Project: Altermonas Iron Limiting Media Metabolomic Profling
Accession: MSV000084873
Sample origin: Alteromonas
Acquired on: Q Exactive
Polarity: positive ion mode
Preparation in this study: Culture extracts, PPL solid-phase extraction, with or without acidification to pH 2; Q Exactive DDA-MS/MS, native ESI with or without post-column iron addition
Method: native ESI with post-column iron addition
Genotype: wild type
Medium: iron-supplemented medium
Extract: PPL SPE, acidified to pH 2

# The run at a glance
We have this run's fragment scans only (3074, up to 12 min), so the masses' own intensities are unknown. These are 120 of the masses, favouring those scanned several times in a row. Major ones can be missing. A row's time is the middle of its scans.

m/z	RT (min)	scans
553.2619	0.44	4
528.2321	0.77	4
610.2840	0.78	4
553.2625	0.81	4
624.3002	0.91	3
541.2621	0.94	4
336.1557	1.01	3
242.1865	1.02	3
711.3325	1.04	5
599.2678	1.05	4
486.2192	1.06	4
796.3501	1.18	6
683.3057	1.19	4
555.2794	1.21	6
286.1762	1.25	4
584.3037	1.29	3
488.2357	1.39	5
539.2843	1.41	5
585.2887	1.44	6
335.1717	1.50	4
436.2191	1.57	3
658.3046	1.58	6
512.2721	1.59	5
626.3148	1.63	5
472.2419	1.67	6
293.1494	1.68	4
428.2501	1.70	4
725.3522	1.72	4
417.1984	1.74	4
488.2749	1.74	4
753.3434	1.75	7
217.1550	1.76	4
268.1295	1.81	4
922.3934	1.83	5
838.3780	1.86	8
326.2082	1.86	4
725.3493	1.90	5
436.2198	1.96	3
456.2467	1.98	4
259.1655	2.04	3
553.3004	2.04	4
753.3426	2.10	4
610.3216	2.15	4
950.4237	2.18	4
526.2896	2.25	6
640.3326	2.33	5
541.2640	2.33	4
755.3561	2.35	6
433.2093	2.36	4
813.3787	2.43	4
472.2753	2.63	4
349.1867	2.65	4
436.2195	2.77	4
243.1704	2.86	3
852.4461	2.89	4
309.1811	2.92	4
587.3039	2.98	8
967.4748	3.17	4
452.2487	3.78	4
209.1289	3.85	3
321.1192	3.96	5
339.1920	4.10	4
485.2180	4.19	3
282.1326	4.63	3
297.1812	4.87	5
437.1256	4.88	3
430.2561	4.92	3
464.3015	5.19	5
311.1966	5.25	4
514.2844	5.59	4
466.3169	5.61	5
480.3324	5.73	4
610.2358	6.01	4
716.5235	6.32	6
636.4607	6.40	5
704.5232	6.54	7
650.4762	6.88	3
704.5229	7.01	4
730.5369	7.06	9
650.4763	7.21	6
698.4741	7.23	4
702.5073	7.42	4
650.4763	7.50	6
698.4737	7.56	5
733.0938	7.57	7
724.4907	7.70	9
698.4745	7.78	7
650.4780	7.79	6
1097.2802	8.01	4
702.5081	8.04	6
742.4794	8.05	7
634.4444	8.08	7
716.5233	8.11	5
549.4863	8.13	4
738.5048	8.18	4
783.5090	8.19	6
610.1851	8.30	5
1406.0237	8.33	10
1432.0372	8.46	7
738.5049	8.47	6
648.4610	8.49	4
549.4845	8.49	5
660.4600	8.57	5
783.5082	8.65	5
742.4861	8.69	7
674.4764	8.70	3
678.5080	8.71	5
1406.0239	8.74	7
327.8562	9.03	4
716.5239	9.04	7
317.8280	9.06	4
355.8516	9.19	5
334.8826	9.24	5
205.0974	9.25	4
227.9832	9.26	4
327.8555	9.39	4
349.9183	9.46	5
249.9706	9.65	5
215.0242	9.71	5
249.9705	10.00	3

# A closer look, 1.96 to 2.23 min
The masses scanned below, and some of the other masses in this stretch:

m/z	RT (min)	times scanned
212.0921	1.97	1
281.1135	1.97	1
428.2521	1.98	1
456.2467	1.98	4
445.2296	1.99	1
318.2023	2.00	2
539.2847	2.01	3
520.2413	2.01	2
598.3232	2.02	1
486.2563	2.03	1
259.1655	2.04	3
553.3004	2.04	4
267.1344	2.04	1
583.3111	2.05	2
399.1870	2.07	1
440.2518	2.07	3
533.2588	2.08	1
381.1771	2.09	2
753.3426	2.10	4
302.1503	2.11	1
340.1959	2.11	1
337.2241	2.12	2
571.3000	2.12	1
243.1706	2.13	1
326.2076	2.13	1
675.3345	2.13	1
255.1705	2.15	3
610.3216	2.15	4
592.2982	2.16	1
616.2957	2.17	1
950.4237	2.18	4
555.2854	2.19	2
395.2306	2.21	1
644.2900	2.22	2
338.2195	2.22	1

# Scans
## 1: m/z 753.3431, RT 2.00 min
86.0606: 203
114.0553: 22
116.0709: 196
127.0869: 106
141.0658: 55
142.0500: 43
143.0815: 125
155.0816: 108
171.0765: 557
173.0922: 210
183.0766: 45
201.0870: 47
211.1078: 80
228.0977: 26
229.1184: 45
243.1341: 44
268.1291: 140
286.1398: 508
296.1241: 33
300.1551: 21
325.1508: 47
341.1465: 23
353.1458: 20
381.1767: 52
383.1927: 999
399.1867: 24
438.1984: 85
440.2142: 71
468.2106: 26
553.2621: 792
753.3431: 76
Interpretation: Ion formula probably C32H49N8O13+. Confidence 0.54.
Annotated peaks:
753.3431: C32H49N8O13+ (precursor)
286.1398: C12H20N3O5+
268.1291: C12H18N3O4+
243.1341: C11H19N2O4+
229.1184: C10H17N2O4+
211.1078: C10H15N2O3+
201.0870: C8H13N2O4+
183.0766: C8H11N2O3+
173.0922: C7H13N2O3+
171.0765: C7H11N2O3+
155.0816: C7H11N2O2+
143.0815: C6H11N2O2+
142.0500: C6H8NO3+
141.0658: C6H9N2O2+
127.0869: C6H11N2O+
116.0709: C5H10NO2+
86.0606: C4H8NO+

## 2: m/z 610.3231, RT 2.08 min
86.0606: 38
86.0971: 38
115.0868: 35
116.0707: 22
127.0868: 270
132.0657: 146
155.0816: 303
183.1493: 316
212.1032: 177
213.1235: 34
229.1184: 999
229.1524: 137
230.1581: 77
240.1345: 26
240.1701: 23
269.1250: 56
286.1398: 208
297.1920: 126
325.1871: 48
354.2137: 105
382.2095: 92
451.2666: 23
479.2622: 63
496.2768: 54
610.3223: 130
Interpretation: Ion C27H44N7O9+, likely [M+H]+ of C27H43N7O9; structure open. Confidence 0.83.
Annotated peaks:
610.3223: C27H44N7O9+ (precursor)
496.2768: C23H38N5O7+
479.2622: C22H35N6O6+
382.2095: C17H28N5O5+
286.1398: C12H20N3O5+
269.1250: C11H17N4O4+
229.1184: C10H17N2O4+
212.1032: C9H14N3O3+
183.1493: C10H19N2O+
155.0816: C7H11N2O2+
132.0657: C5H10NO3+
127.0868: C6H11N2O+

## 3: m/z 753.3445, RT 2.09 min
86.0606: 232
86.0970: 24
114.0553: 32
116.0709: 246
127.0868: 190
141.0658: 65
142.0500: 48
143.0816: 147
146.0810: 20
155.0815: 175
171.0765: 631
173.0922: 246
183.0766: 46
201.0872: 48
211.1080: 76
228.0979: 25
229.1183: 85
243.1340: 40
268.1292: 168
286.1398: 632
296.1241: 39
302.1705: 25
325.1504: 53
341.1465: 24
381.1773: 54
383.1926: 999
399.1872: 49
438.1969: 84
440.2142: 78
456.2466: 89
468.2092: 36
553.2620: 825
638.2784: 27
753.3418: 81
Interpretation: Ion formula probably C32H49N8O13+. Confidence 0.54.
Annotated peaks:
753.3418: C32H49N8O13+ (precursor)
286.1398: C12H20N3O5+
268.1292: C12H18N3O4+
229.1183: C10H17N2O4+
211.1080: C10H15N2O3+
201.0872: C8H13N2O4+
183.0766: C8H11N2O3+
173.0922: C7H13N2O3+
171.0765: C7H11N2O3+
155.0815: C7H11N2O2+
143.0816: C6H11N2O2+
142.0500: C6H8NO3+
141.0658: C6H9N2O2+
127.0868: C6H11N2O+
116.0709: C5H10NO2+
86.0606: C4H8NO+

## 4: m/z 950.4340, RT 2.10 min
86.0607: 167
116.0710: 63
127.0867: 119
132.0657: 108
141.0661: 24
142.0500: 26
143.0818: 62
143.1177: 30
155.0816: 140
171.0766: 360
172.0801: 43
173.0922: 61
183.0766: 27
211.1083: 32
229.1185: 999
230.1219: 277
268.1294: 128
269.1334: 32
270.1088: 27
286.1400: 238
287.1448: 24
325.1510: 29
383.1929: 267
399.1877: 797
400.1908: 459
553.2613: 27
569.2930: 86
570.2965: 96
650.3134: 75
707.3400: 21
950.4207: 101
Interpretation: By mass alone: 173.0922 C7H13N2O3+, 171.0766 C7H11N2O3+, 155.0816 C7H11N2O2+, 143.0818 C6H11N2O2+, 132.0657 C5H10NO3+, 127.0867 C6H11N2O+, 116.0710 C5H10NO2+, 86.0607 C4H8NO+. No confident formula. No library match.

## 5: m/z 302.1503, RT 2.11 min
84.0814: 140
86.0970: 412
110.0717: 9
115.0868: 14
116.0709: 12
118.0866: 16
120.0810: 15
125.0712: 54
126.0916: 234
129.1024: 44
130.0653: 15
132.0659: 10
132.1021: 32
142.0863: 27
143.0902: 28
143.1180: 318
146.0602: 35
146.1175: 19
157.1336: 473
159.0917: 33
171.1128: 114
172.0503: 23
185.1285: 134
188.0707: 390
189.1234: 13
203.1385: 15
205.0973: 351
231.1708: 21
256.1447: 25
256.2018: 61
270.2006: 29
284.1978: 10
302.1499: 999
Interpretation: Ion formula C16H20N3O3+; adduct and structure open. Confidence 0.92.
Annotated peaks:
302.1499: C16H20N3O3+ (precursor)
256.1447: C15H18N3O+ loss of CH2O2
205.0973: C11H13N2O2+ loss of C5H7NO
188.0707: C11H10NO2+
172.0503: C9H6N3O+
171.1128: C8H15N2O2+
159.0917: C10H11N2+
146.0602: C9H8NO+
143.1180: C7H15N2O+
142.0863: C7H12NO2+
132.1021: C6H14NO2+
129.1024: C6H13N2O+
126.0916: C7H12NO+
125.0712: C6H9N2O+
86.0970: C5H12N+
84.0814: C5H10N+

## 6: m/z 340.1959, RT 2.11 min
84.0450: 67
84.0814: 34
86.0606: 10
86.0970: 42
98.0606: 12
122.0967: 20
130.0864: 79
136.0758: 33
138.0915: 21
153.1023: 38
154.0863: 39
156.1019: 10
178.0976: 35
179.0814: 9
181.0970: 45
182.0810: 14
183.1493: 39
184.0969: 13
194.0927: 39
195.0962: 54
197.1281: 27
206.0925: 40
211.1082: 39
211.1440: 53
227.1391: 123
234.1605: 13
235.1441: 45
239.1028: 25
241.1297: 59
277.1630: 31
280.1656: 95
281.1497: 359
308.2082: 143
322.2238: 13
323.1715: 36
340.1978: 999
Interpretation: By mass alone: 154.0863 C8H12NO2+, 153.1023 C8H13N2O+, 138.0915 C8H12NO+, 136.0758 C8H10NO+, 130.0864 C6H12NO2+, 122.0967 C8H12N+, 86.0970 C5H12N+, 84.0814 C5H10N+, 84.0450 C4H6NO+. Commonly read as 84.0450 (glutamate or glutamine fragment), though other structures fit. No confident formula. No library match.

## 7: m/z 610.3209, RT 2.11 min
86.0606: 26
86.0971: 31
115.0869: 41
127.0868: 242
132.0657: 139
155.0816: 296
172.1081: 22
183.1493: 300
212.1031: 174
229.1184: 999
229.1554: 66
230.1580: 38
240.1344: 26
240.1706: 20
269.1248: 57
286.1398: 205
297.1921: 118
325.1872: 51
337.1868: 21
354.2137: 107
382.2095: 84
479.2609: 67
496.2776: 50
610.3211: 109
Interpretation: Ion C27H44N7O9+, likely [M+H]+ of C27H43N7O9; structure open. Confidence 0.83. Class: Polypeptides.
Annotated peaks:
610.3211: C27H44N7O9+ (precursor)
496.2776: C23H38N5O7+
479.2609: C22H35N6O6+
382.2095: C17H28N5O5+
286.1398: C12H20N3O5+
269.1248: C11H17N4O4+
229.1554: C11H21N2O3+
229.1184: C10H17N2O4+
212.1031: C9H14N3O3+
183.1493: C10H19N2O+
155.0816: C7H11N2O2+
132.0657: C5H10NO3+
127.0868: C6H11N2O+
115.0869: C5H11N2O+

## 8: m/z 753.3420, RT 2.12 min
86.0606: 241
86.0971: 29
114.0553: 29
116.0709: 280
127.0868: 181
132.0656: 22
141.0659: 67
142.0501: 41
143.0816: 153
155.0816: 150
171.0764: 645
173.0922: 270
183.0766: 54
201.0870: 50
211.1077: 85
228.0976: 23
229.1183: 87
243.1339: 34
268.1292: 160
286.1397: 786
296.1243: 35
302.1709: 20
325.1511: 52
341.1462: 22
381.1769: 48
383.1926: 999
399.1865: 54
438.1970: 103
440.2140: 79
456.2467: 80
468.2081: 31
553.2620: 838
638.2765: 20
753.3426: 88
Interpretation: Ion formula probably C32H49N8O13+. Confidence 0.54.
Annotated peaks:
753.3426: C32H49N8O13+ (precursor)
456.2467: C20H34N5O7+
286.1397: C12H20N3O5+
268.1292: C12H18N3O4+
229.1183: C10H17N2O4+
211.1077: C10H15N2O3+
201.0870: C8H13N2O4+
183.0766: C8H11N2O3+
173.0922: C7H13N2O3+
171.0764: C7H11N2O3+
155.0816: C7H11N2O2+
143.0816: C6H11N2O2+
142.0501: C6H8NO3+
141.0659: C6H9N2O2+
127.0868: C6H11N2O+
116.0709: C5H10NO2+
86.0606: C4H8NO+

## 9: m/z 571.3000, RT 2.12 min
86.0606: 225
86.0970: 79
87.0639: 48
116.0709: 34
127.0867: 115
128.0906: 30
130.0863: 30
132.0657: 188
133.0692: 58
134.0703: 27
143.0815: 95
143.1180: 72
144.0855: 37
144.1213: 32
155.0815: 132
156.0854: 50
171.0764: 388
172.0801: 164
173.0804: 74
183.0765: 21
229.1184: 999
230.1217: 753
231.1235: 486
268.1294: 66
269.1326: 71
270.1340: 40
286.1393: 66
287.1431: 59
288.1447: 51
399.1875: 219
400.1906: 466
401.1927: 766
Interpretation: Ion formula probably C25H41N6O9+. What was isolated is the M+2 isotope of that ion. Confidence 0.76.

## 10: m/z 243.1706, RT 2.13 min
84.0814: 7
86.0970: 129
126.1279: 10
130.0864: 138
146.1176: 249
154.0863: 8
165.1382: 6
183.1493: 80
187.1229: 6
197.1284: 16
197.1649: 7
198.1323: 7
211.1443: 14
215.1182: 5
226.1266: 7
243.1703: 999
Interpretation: Ion C12H23N2O3+, likely [M+H]+ of C12H22N2O3; structure open. Confidence 0.89.
Annotated peaks:
243.1703: C12H23N2O3+ (precursor)
211.1443: C11H19N2O2+ loss of CH4O
197.1284: C10H17N2O2+ loss of C2H6O
183.1493: C10H19N2O+ loss of C2H4O2
146.1176: C7H16NO2+ loss of C5H7NO
130.0864: C6H12NO2+
126.1279: C8H16N+
86.0970: C5H12N+

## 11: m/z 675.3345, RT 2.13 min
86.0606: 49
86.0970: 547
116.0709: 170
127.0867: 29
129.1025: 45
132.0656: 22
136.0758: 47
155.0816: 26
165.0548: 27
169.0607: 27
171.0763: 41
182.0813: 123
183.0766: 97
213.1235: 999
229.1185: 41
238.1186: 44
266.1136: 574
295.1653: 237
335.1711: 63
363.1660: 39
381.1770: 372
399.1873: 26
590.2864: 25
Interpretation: By mass alone: 116.0709 C5H10NO2+, 86.0970 C5H12N+. Commonly read as 86.0970 (leucine or isoleucine immonium), though other structures fit. No confident formula. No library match.

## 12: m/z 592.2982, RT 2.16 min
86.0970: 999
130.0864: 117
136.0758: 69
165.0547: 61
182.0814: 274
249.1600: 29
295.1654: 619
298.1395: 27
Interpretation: By mass alone: 136.0758 C8H10NO+, 130.0864 C6H12NO2+, 86.0970 C5H12N+. Commonly read as 86.0970 (leucine or isoleucine immonium), though other structures fit. No confident formula. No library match.

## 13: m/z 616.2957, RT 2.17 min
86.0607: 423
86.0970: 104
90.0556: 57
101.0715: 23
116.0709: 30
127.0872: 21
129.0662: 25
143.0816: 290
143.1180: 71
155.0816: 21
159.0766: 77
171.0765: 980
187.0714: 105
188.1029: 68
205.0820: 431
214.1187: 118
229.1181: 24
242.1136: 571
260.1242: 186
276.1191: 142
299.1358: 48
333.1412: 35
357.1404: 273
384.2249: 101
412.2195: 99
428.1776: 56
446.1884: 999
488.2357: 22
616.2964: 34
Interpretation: Ion C25H42N7O11+, likely [M+H]+ of C25H41N7O11; structure open. A better scan would help confirm this. Confidence 0.81.
Annotated peaks:
616.2964: C25H42N7O11+ (precursor)
446.1884: C17H28N5O9+
428.1776: C17H26N5O8+
299.1358: C12H19N4O5+
276.1191: C10H18N3O6+
260.1242: C10H18N3O5+
242.1136: C10H16N3O4+
214.1187: C9H16N3O3+
205.0820: C7H13N2O5+
188.1029: C7H14N3O3+
187.0714: C7H11N2O4+
171.0765: C7H11N2O3+
159.0766: C6H11N2O3+
143.1180: C7H15N2O+
143.0816: C6H11N2O2+
90.0556: C3H8NO2+
86.0970: C5H12N+
86.0607: C4H8NO+

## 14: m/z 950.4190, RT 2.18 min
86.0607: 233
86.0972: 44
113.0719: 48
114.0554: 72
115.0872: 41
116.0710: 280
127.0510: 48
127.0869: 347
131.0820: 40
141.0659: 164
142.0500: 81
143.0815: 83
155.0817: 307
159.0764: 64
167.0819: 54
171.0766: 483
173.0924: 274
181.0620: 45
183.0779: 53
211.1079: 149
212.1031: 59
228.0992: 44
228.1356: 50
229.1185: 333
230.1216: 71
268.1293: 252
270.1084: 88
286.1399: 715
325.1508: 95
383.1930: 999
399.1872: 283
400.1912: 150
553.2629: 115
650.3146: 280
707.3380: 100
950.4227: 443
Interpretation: By mass alone: 173.0924 C7H13N2O3+, 171.0766 C7H11N2O3+, 167.0819 C8H11N2O2+, 159.0764 C6H11N2O3+, 155.0817 C7H11N2O2+, 143.0815 C6H11N2O2+, 142.0500 C6H8NO3+, 141.0659 C6H9N2O2+, 127.0869 C6H11N2O+, 116.0710 C5H10NO2+, 114.0554 C5H8NO2+, 86.0607 C4H8NO+. No confident formula. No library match.

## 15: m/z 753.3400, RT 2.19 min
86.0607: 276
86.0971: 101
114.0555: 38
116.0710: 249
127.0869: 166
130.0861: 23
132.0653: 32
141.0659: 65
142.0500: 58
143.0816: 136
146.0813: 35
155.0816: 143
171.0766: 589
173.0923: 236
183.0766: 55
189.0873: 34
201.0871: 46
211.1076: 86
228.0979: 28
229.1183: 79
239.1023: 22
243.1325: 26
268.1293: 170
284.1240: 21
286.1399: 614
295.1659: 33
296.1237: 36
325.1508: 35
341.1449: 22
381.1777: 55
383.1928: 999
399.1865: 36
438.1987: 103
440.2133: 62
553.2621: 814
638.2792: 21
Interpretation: Ion formula probably C32H49N8O13+. Confidence 0.54.
Annotated peaks:
286.1399: C12H20N3O5+
268.1293: C12H18N3O4+
229.1183: C10H17N2O4+
211.1076: C10H15N2O3+
201.0871: C8H13N2O4+
183.0766: C8H11N2O3+
173.0923: C7H13N2O3+
171.0766: C7H11N2O3+
155.0816: C7H11N2O2+
143.0816: C6H11N2O2+
142.0500: C6H8NO3+
141.0659: C6H9N2O2+
127.0869: C6H11N2O+
116.0710: C5H10NO2+
86.0971: C5H12N+
86.0607: C4H8NO+

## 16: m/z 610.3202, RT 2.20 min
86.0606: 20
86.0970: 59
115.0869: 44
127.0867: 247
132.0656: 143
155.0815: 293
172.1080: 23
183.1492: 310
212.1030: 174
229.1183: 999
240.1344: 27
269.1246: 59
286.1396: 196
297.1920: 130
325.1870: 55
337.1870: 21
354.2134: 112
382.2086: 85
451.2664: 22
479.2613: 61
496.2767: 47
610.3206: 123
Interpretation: Ion C27H44N7O9+, likely [M+H]+ of C27H43N7O9; structure open. Confidence 0.83.
Annotated peaks:
610.3206: C27H44N7O9+ (precursor)
496.2767: C23H38N5O7+
479.2613: C22H35N6O6+
286.1396: C12H20N3O5+
229.1183: C10H17N2O4+
212.1030: C9H14N3O3+
183.1492: C10H19N2O+
155.0815: C7H11N2O2+
132.0656: C5H10NO3+
127.0867: C6H11N2O+
115.0869: C5H11N2O+
86.0970: C5H12N+

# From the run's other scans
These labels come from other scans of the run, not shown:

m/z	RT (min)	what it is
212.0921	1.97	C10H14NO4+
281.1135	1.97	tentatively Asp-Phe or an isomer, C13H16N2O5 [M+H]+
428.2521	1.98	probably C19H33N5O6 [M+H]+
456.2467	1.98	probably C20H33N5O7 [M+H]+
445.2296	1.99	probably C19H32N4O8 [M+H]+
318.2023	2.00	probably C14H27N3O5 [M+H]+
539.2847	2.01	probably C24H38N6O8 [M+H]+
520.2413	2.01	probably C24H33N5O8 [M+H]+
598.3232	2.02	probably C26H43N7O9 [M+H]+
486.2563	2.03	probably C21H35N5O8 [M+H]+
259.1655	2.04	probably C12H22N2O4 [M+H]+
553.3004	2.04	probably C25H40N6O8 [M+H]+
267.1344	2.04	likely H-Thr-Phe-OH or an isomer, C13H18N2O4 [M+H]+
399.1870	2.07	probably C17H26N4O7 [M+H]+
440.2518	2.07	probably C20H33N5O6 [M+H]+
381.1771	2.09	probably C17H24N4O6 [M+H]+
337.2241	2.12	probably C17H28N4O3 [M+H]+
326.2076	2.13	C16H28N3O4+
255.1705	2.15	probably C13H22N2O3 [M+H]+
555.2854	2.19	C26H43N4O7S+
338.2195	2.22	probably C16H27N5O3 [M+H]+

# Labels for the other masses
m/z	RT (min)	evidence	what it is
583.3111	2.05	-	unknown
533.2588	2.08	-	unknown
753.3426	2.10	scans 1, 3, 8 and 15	tentatively C32H49N8O13+
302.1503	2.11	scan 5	C16H20N3O3+
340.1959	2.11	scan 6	unknown
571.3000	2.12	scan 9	perhaps an isotope peak of C25H41N6O9+
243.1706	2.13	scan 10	probably C12H22N2O3 [M+H]+
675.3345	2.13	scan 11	unknown
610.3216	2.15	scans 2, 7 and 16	probably C27H43N7O9 [M+H]+
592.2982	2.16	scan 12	unknown
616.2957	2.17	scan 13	probably C25H41N7O11 [M+H]+
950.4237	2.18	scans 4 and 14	unknown
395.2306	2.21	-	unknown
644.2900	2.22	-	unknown